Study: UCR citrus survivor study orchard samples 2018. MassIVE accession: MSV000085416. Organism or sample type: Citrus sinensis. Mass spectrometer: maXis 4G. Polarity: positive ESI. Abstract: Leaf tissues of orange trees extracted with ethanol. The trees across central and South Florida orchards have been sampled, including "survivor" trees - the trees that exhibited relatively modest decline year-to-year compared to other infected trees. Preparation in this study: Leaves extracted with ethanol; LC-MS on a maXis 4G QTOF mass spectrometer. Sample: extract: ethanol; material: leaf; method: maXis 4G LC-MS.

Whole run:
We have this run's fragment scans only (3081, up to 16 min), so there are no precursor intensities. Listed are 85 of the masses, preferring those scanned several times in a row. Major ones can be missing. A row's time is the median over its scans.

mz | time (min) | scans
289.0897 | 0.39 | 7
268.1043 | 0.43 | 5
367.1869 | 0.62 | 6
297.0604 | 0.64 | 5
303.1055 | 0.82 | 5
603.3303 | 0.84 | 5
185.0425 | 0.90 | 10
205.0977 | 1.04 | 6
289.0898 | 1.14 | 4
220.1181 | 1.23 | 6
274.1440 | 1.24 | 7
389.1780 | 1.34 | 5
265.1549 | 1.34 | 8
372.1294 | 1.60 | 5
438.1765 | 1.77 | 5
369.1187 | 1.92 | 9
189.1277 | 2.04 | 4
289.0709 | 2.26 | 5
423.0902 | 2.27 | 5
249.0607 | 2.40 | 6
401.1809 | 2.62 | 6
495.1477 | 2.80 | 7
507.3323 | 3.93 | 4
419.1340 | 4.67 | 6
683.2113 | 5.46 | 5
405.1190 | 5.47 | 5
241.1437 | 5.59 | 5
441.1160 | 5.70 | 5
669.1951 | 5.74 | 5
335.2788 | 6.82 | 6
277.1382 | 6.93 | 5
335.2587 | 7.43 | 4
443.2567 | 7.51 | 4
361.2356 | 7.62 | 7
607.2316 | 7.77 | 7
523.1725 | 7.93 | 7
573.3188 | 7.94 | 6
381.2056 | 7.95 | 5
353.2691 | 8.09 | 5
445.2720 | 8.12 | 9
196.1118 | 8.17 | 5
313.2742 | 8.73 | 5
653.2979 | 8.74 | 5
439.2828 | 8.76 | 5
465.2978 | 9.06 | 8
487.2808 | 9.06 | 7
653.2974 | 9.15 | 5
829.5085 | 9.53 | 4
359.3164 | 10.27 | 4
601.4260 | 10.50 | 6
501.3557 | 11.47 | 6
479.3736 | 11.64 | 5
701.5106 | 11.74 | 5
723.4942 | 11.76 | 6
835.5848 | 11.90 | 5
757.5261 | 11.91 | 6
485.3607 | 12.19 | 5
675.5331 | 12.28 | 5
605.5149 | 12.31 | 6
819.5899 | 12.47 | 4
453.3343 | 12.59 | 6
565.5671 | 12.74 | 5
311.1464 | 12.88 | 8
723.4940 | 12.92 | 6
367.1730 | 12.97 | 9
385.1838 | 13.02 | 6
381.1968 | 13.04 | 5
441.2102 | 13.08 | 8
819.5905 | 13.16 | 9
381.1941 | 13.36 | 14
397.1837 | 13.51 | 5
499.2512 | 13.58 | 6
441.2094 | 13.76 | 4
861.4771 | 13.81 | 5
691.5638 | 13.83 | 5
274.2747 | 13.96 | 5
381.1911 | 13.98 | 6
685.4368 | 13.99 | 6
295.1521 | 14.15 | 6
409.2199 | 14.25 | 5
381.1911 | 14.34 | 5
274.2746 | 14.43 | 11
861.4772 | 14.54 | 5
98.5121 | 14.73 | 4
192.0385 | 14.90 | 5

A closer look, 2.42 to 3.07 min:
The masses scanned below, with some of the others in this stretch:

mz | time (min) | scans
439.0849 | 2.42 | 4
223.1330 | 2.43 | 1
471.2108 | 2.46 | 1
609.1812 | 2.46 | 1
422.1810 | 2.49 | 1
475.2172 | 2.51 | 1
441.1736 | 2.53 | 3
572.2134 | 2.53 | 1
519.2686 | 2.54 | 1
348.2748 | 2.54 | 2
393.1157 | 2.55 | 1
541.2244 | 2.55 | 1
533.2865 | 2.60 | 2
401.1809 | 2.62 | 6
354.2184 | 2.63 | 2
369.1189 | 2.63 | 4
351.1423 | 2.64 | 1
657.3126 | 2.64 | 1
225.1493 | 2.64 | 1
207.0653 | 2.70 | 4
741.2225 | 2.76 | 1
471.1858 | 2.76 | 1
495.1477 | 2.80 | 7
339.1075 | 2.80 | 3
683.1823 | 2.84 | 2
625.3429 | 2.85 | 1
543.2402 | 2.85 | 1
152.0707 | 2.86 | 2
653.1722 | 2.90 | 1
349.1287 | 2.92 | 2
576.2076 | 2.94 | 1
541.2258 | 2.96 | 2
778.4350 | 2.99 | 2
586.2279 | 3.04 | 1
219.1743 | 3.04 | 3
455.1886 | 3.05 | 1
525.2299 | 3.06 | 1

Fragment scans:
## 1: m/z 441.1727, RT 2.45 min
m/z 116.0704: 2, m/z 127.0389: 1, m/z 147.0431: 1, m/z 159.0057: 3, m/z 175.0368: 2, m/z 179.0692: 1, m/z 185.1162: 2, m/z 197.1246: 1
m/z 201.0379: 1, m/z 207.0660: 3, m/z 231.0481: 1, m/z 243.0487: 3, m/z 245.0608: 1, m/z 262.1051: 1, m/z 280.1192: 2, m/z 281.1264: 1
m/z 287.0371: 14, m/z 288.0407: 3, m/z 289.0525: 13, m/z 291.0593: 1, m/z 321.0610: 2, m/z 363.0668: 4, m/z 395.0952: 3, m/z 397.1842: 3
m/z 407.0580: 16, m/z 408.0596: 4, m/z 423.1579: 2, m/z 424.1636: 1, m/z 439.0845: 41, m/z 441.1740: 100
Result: Ion C19H30NaO10+, likely [M+Na]+ of C19H30O10; structure open.

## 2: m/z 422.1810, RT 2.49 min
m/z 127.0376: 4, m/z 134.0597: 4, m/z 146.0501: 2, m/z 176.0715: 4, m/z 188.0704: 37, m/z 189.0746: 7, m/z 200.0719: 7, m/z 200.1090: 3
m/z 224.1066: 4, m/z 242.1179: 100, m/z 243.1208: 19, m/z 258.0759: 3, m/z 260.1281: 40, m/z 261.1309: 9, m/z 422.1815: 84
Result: Ion C21H28NO8+, likely [M+H]+ of C21H27NO8; structure open. Confidence 0.97. Likely class: Quinolines and derivatives.
Peak assignments:
  422.1815 precursor
  260.1281 C15H18NO3+ loss of C6H10O5
  242.1179 C15H16NO2+ loss of C6H12O6
  188.0704 C11H10NO2+

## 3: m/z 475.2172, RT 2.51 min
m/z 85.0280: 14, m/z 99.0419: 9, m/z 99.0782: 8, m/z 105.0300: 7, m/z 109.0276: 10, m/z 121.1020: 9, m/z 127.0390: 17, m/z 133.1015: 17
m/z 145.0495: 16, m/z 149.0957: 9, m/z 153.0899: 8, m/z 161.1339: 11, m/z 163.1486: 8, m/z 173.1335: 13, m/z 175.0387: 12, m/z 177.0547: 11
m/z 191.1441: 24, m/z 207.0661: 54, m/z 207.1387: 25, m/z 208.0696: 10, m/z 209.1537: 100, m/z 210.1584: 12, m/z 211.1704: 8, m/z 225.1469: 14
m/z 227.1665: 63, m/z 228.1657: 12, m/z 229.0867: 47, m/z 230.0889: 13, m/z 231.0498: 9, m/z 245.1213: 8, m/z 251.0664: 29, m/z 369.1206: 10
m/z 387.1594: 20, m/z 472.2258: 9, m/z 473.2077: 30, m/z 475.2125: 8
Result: Ion C22H35O11+, likely [M+H]+ of C22H34O11; structure open. Confidence 0.78.
Peak assignments:
  231.0498 C9H11O7+
  229.0867 C14H13O3+
  209.1537 C13H21O2+
  207.1387 C13H19O2+
  207.0661 C11H11O4+
  177.0547 C10H9O3+
  175.0387 C10H7O3+
  163.1486 C12H19+
  149.0957 C10H13O+
  145.0495 C6H9O4+
  133.1015 C10H13+
  127.0390 C6H7O3+
  121.1020 C9H13+
  109.0276 C6H5O2+
  85.0280 C4H5O2+

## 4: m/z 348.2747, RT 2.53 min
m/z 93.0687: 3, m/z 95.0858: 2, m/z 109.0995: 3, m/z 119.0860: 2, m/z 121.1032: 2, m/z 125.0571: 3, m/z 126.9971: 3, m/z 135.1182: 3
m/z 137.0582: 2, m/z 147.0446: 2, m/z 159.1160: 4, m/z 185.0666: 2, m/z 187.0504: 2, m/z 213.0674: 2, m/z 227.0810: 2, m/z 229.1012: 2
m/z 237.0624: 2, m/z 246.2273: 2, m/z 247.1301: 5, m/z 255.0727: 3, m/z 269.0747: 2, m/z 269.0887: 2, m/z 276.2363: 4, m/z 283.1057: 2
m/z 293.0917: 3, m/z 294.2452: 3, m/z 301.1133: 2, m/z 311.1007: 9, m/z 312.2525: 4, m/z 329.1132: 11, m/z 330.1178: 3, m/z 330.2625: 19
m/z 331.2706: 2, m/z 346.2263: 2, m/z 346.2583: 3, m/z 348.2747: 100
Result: Ion formula probably C18H38NO5+.

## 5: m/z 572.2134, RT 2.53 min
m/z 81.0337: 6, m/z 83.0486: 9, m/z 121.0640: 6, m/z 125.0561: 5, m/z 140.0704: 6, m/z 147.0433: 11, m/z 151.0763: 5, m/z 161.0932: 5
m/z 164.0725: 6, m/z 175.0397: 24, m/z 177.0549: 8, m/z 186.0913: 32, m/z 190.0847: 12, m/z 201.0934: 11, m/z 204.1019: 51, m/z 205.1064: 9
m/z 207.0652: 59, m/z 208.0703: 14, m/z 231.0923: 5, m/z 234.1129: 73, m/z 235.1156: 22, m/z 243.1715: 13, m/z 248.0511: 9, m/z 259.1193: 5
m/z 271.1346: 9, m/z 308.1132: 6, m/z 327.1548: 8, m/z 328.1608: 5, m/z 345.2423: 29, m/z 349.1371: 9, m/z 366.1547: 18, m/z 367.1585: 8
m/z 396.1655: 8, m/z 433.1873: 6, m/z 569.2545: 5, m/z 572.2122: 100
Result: Ion formula probably C29H34NO11+. A better scan would help confirm this. Confidence 0.69.
Peak assignments:
  572.2122 precursor
  396.1655 C19H26NO8+ loss of C10H8O3
  366.1547 C18H24NO7+
  349.1371 C14H23NO9+•
  308.1132 C15H18NO6+
  271.1346 C20H17N+•
  234.1129 C13H16NO3+
  207.0652 C11H11O4+
  204.1019 C12H14NO2+
  186.0913 C12H12NO+
  177.0549 C10H9O3+
  175.0397 C10H7O3+
  151.0763 C9H11O2+
  147.0433 C9H7O2+
  140.0704 C7H10NO2+
  121.0640 C8H9O+
  83.0486 C5H7O+
  81.0337 C5H5O+

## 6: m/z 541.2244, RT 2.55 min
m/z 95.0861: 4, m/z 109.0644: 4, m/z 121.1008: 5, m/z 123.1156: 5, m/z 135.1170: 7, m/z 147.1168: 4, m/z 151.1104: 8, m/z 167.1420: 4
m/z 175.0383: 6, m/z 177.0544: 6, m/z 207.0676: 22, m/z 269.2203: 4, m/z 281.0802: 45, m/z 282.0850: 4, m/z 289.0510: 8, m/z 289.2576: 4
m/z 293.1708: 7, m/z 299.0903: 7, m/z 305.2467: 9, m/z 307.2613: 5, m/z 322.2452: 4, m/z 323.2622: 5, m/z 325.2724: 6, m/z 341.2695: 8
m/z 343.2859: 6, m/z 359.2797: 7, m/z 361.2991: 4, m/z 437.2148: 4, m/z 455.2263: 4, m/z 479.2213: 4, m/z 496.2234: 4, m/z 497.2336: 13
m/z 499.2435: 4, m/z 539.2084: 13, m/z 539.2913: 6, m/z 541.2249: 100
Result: Losses from the precursor: CO2 to 497.2336. Small ions: 147.1168 C11H15+, 135.1170 C10H15+, 121.1008 C9H13+, 109.0644 C7H9O+. No formula scored well. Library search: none.

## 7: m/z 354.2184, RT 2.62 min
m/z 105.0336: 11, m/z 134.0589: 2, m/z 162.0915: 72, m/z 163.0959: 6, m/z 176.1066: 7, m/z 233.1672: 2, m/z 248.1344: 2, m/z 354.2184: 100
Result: [M+H]+ of C21H27N3O2, probably N-[4-(3-benzamidopropylamino)butyl]benzamide, O=C(NCCCCNCCCNC(=O)c1ccccc1)c1ccccc1. Confidence 0.71. Likely class: Benzene and substituted derivatives.
Ranked candidates for C21H27N3O2 [M+H]+:
  N-[4-(3-benzamidopropylamino)butyl]benzamide, O=C(NCCCCNCCCNC(=O)c1ccccc1)c1ccccc1 71%
  none of these 29%
Peak assignments:
  354.2184 precursor
  176.1066 C11H14NO+ (piece *CCCCNC(=O)c1ccccc1)
  162.0915 C10H12NO+ (piece *CCCNC(=O)c1ccccc1)
  105.0336 C7H5O+ benzoyl

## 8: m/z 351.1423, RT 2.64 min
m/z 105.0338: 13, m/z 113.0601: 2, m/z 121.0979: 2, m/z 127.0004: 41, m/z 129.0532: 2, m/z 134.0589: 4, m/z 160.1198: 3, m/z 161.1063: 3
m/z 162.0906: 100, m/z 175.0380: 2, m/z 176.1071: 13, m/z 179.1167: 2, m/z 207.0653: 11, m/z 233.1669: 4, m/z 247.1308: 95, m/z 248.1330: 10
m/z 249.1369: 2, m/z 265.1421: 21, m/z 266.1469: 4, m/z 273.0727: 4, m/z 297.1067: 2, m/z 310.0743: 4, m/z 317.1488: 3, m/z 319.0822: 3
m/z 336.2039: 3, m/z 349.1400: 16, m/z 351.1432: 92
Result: Ion formula probably C16H24NaO7+. A better scan would help confirm this. Confidence 0.82.
Peak assignments:
  247.1308 C13H20NaO3+ loss of C3H4O4
  207.0653 C11H11O4+
  127.0004 C3H4NaO4+
  105.0338 C7H5O+

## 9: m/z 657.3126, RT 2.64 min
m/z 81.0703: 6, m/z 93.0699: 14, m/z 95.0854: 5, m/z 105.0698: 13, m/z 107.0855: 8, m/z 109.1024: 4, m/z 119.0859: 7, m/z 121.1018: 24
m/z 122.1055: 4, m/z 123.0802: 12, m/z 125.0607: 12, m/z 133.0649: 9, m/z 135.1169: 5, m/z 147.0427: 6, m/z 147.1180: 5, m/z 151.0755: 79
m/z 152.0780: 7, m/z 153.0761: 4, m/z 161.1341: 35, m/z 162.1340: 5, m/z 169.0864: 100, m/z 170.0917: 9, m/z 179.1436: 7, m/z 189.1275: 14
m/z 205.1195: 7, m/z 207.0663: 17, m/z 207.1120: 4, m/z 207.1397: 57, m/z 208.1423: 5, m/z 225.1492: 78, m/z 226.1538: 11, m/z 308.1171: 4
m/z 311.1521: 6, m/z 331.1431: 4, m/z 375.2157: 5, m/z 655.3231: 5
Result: Ion formula probably C32H49O14+. Confidence 0.62.
Peak assignments:
  375.2157 C22H31O5+
  225.1492 C13H21O3+
  189.1275 C13H17O+
  179.1436 C12H19O+
  169.0864 C9H13O3+
  151.0755 C9H11O2+
  135.1169 C10H15+
  133.0649 C9H9O+
  123.0802 C8H11O+
  121.1018 C9H13+
  119.0859 C9H11+
  107.0855 C8H11+
  105.0698 C8H9+
  95.0854 C7H11+
  93.0699 C7H9+
  81.0703 C6H9+

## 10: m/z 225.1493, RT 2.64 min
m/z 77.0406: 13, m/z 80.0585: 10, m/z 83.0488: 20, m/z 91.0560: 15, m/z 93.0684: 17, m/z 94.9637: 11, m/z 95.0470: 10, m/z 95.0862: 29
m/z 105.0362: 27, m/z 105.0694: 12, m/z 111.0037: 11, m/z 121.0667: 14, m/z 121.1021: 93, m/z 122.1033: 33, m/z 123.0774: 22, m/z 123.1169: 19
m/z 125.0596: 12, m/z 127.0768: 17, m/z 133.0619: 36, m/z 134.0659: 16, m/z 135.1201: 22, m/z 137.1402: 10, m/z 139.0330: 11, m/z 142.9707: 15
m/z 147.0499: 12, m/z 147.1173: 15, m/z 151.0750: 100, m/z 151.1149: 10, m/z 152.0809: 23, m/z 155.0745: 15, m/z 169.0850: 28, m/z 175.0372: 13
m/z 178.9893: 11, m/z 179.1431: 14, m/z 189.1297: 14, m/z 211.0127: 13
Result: Ion formula probably C13H21O3+. Much of the strong signal is not assigned to this ion.

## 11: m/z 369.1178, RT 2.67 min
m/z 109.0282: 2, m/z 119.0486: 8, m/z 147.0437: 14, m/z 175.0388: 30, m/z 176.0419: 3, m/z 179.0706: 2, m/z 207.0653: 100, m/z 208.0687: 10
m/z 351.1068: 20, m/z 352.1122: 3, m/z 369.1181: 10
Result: The ion is C17H21O9+. Confidence 1.00. Likely class: Cinnamic acids and derivatives.
Peak assignments:
  369.1181 precursor
  351.1068 C17H19O8+ loss of H2O
  207.0653 C11H11O4+ loss of C6H10O5
  175.0388 C10H7O3+ loss of C7H14O6
  147.0437 C9H7O2+
  119.0486 C8H7O+

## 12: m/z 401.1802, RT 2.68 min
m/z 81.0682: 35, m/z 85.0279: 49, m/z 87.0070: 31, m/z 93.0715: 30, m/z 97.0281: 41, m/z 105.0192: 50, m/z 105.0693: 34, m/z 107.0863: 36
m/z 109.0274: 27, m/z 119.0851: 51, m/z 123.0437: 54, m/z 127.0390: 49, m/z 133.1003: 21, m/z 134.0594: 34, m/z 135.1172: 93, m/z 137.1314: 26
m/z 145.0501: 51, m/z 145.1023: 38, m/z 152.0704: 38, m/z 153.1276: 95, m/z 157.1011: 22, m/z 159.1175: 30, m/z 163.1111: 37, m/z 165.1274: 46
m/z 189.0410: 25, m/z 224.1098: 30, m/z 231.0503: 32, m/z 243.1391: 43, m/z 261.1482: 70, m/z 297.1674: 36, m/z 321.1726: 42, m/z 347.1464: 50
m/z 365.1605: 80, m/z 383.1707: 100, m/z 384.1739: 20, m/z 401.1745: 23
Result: Ion formula probably C19H29O9+. Confidence 0.83.
Peak assignments:
  383.1707 C19H27O8+ loss of H2O
  365.1605 C19H25O7+ loss of 2 H2O
  261.1482 C16H21O3+ loss of C3H8O6
  231.0503 C9H11O7+ loss of C10H18O2
  165.1274 C11H17O+
  163.1111 C11H15O+
  159.1175 C12H15+
  157.1011 C12H13+
  153.1276 C10H17O+
  145.0501 C6H9O4+
  135.1172 C10H15+
  133.1003 C10H13+
  127.0390 C6H7O3+
  123.0437 C7H7O2+
  119.0851 C9H11+
  109.0274 C6H5O2+
  107.0863 C8H11+
  105.0693 C8H9+
  105.0192 C3H5O4+
  97.0281 C5H5O2+
  87.0070 C3H3O3+
  85.0279 C4H5O2+

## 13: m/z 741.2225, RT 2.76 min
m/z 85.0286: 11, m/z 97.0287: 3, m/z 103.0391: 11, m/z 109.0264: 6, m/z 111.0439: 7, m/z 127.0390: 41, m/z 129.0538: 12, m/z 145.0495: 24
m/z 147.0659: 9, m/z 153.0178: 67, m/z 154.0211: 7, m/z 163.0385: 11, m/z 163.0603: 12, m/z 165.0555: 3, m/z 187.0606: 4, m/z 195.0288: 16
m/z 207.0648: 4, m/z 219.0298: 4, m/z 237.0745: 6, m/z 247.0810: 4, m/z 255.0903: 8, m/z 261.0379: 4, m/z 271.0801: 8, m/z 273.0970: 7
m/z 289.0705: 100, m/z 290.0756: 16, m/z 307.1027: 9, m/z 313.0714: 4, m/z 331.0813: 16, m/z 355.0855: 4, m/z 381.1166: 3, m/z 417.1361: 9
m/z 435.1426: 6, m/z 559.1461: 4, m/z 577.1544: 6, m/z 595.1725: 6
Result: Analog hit: Melitidin | CC1OC(OC2C(Oc3cc(O)c4c(c3)OC(c3ccc(O)cc3)CC4=O)OC(COC(=O)CC(C)(O)CC(=O)O)C(O)C2O)C(O)C(O)C1O | [M+H]+ | delta +15.9949 | +O. 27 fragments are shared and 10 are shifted. Likely C33H40O19, observed as [M+H]+. Likely change: an extra oxygen (hydroxylated or oxidized form).
Peak assignments:
  577.1544 C27H29O14+ loss of C6H12O5
  559.1461 C27H27O13+ loss of C6H14O6
  435.1426 C25H23O7+
  331.0813 C17H15O7+
  313.0714 C17H13O6+
  307.1027 C12H19O9+
  289.0705 C15H13O6+
  271.0801 C12H15O7+
  247.0810 C10H15O7+
  195.0288 C9H7O5+
  187.0606 C8H11O5+
  163.0603 C6H11O5+
  163.0385 C9H7O3+
  153.0178 C7H5O4+
  147.0659 C6H11O4+
  145.0495 C6H9O4+
  129.0538 C6H9O3+
  127.0390 C6H7O3+
  111.0439 C6H7O2+
  103.0391 C4H7O3+
  97.0287 C5H5O2+
  85.0286 C4H5O2+

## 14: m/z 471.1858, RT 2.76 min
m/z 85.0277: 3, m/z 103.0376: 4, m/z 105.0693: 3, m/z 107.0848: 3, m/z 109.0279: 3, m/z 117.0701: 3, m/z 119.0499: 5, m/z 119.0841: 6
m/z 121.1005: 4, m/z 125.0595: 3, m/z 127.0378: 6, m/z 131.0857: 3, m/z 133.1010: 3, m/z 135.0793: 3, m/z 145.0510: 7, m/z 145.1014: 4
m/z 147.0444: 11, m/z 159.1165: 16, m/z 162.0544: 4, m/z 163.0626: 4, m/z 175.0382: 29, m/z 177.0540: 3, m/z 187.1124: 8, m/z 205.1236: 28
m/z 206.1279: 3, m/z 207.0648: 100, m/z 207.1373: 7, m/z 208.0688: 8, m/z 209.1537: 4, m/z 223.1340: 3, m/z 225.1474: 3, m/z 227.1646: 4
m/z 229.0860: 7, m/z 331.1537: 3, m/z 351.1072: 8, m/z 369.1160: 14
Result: Ion formula probably C22H31O11+. Confidence 0.84.
Peak assignments:
  351.1072 C17H19O8+ loss of C5H12O3
  229.0860 C14H13O3+
  209.1537 C13H21O2+
  207.1373 C13H19O2+
  207.0648 C11H11O4+
  187.1124 C13H15O+
  175.0382 C10H7O3+
  159.1165 C12H15+
  147.0444 C9H7O2+
  145.1014 C11H13+
  121.1005 C9H13+
  119.0499 C8H7O+

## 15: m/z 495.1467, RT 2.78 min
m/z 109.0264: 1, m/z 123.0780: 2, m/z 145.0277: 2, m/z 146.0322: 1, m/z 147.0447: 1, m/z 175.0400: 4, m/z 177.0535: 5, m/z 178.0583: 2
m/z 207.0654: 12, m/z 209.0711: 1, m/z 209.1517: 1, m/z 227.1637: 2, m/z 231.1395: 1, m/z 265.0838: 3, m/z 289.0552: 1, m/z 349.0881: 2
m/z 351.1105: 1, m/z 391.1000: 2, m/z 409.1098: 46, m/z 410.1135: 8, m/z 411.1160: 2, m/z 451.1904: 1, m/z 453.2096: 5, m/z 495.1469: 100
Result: [M+Na]+ of C21H28O12; a weak lead is COc1cc(C=CC(=O)OCC2OC(OC(C)(C)C(=O)O)C(O)C(O)C2O)cc(OC)c1O or something close to it. Confidence 0.70. Likely class: Cinnamic acids and derivatives.
Peak assignments:
  495.1469 precursor
  409.1098 C17H22NaO10+ loss of C4H6O2
  391.1000 C17H20NaO9+ loss of C4H8O3
  349.0881 C15H18NaO8+ loss of C6H10O4
  265.0838 C15H14NaO3+
  207.0654 C11H11O4+
  145.0277 C9H5O2+
  123.0780 C6H12NaO+

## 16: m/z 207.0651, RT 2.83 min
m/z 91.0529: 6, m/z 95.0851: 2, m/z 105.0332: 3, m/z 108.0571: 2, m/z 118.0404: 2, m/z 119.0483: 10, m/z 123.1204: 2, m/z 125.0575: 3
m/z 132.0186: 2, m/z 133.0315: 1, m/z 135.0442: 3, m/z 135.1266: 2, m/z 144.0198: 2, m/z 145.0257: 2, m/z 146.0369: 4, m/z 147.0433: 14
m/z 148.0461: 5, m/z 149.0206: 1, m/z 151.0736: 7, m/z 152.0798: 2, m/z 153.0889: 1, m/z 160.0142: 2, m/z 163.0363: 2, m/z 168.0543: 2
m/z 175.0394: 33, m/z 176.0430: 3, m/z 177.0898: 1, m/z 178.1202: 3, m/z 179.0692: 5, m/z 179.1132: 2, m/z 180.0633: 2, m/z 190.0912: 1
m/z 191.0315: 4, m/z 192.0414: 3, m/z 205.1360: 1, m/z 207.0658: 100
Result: The ion is C11H11O4+. Confidence 1.00.
Ranked candidates for C11H12O5 [M+H-H2O]+:
  Sinapic acid, COc1cc(C=CC(=O)O)cc(OC)c1O 10%
  none of these 90%
Peak assignments:
  207.0658 precursor
  192.0414 C10H8O4+•
  179.0692 C10H11O3+ loss of CO
  175.0394 C10H7O3+ loss of CH4O
  147.0433 C9H7O2+ loss of C2H4O2
  146.0369 C9H6O2+•
  135.0442 C8H7O2+ loss of C3H4O2
  119.0483 C8H7O+ loss of C3H4O3
  105.0332 C7H5O+ loss of C4H6O3

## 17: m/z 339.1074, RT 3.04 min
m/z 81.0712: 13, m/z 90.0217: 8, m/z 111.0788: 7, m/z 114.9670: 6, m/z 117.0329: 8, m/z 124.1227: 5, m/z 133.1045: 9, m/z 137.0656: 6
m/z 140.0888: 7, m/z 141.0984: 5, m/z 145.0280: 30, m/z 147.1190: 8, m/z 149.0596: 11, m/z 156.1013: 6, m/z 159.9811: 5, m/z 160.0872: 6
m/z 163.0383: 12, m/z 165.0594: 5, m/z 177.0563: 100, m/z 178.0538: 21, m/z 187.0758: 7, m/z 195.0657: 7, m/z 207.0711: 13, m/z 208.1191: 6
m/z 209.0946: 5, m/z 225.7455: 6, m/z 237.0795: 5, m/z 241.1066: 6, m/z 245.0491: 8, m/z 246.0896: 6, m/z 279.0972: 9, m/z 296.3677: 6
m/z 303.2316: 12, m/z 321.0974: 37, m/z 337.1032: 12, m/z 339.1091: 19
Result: Ion C16H19O8+, likely [M+H]+ of C16H18O8; structure open.

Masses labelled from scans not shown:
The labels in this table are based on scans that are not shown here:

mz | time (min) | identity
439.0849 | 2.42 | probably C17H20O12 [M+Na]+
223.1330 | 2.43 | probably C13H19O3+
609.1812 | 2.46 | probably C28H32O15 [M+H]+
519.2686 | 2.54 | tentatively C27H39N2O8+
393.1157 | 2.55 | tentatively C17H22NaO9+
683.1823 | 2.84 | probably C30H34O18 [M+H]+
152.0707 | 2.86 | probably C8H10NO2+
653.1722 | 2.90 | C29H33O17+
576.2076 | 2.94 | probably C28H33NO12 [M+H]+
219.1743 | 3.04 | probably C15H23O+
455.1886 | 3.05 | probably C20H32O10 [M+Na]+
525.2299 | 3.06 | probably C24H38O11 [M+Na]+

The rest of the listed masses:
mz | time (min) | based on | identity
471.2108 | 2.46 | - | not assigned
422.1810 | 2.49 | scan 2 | probably C21H27NO8 [M+H]+
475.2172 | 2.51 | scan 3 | probably C22H34O11 [M+H]+
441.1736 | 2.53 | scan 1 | probably C19H30O10 [M+Na]+
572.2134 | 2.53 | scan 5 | tentatively C29H34NO11+
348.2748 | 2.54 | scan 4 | tentatively C18H38NO5+
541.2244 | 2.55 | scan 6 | not assigned
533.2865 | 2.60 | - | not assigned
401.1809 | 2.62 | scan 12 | tentatively C19H29O9+
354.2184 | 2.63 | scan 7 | likely N-[4-(3-benzamidopropylamino)butyl]benzamide, C21H27N3O2 [M+H]+
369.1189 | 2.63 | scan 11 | C17H21O9+
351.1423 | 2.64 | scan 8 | tentatively C16H24NaO7+
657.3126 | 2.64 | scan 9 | tentatively C32H49O14+
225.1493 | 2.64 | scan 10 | tentatively C13H21O3+ (the spectrum may be mixed)
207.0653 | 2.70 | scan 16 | C11H11O4+
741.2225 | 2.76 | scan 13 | probably C33H40O19 [M+H]+
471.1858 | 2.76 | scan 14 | tentatively C22H31O11+
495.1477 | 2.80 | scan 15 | tentatively COc1cc(C=CC(=O)OCC2OC(OC(C)(C)C(=O)O)C(O)C(O)C2O)cc(OC)c1O or an isomer, C21H28O12 [M+Na]+
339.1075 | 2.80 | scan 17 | probably C16H18O8 [M+H]+
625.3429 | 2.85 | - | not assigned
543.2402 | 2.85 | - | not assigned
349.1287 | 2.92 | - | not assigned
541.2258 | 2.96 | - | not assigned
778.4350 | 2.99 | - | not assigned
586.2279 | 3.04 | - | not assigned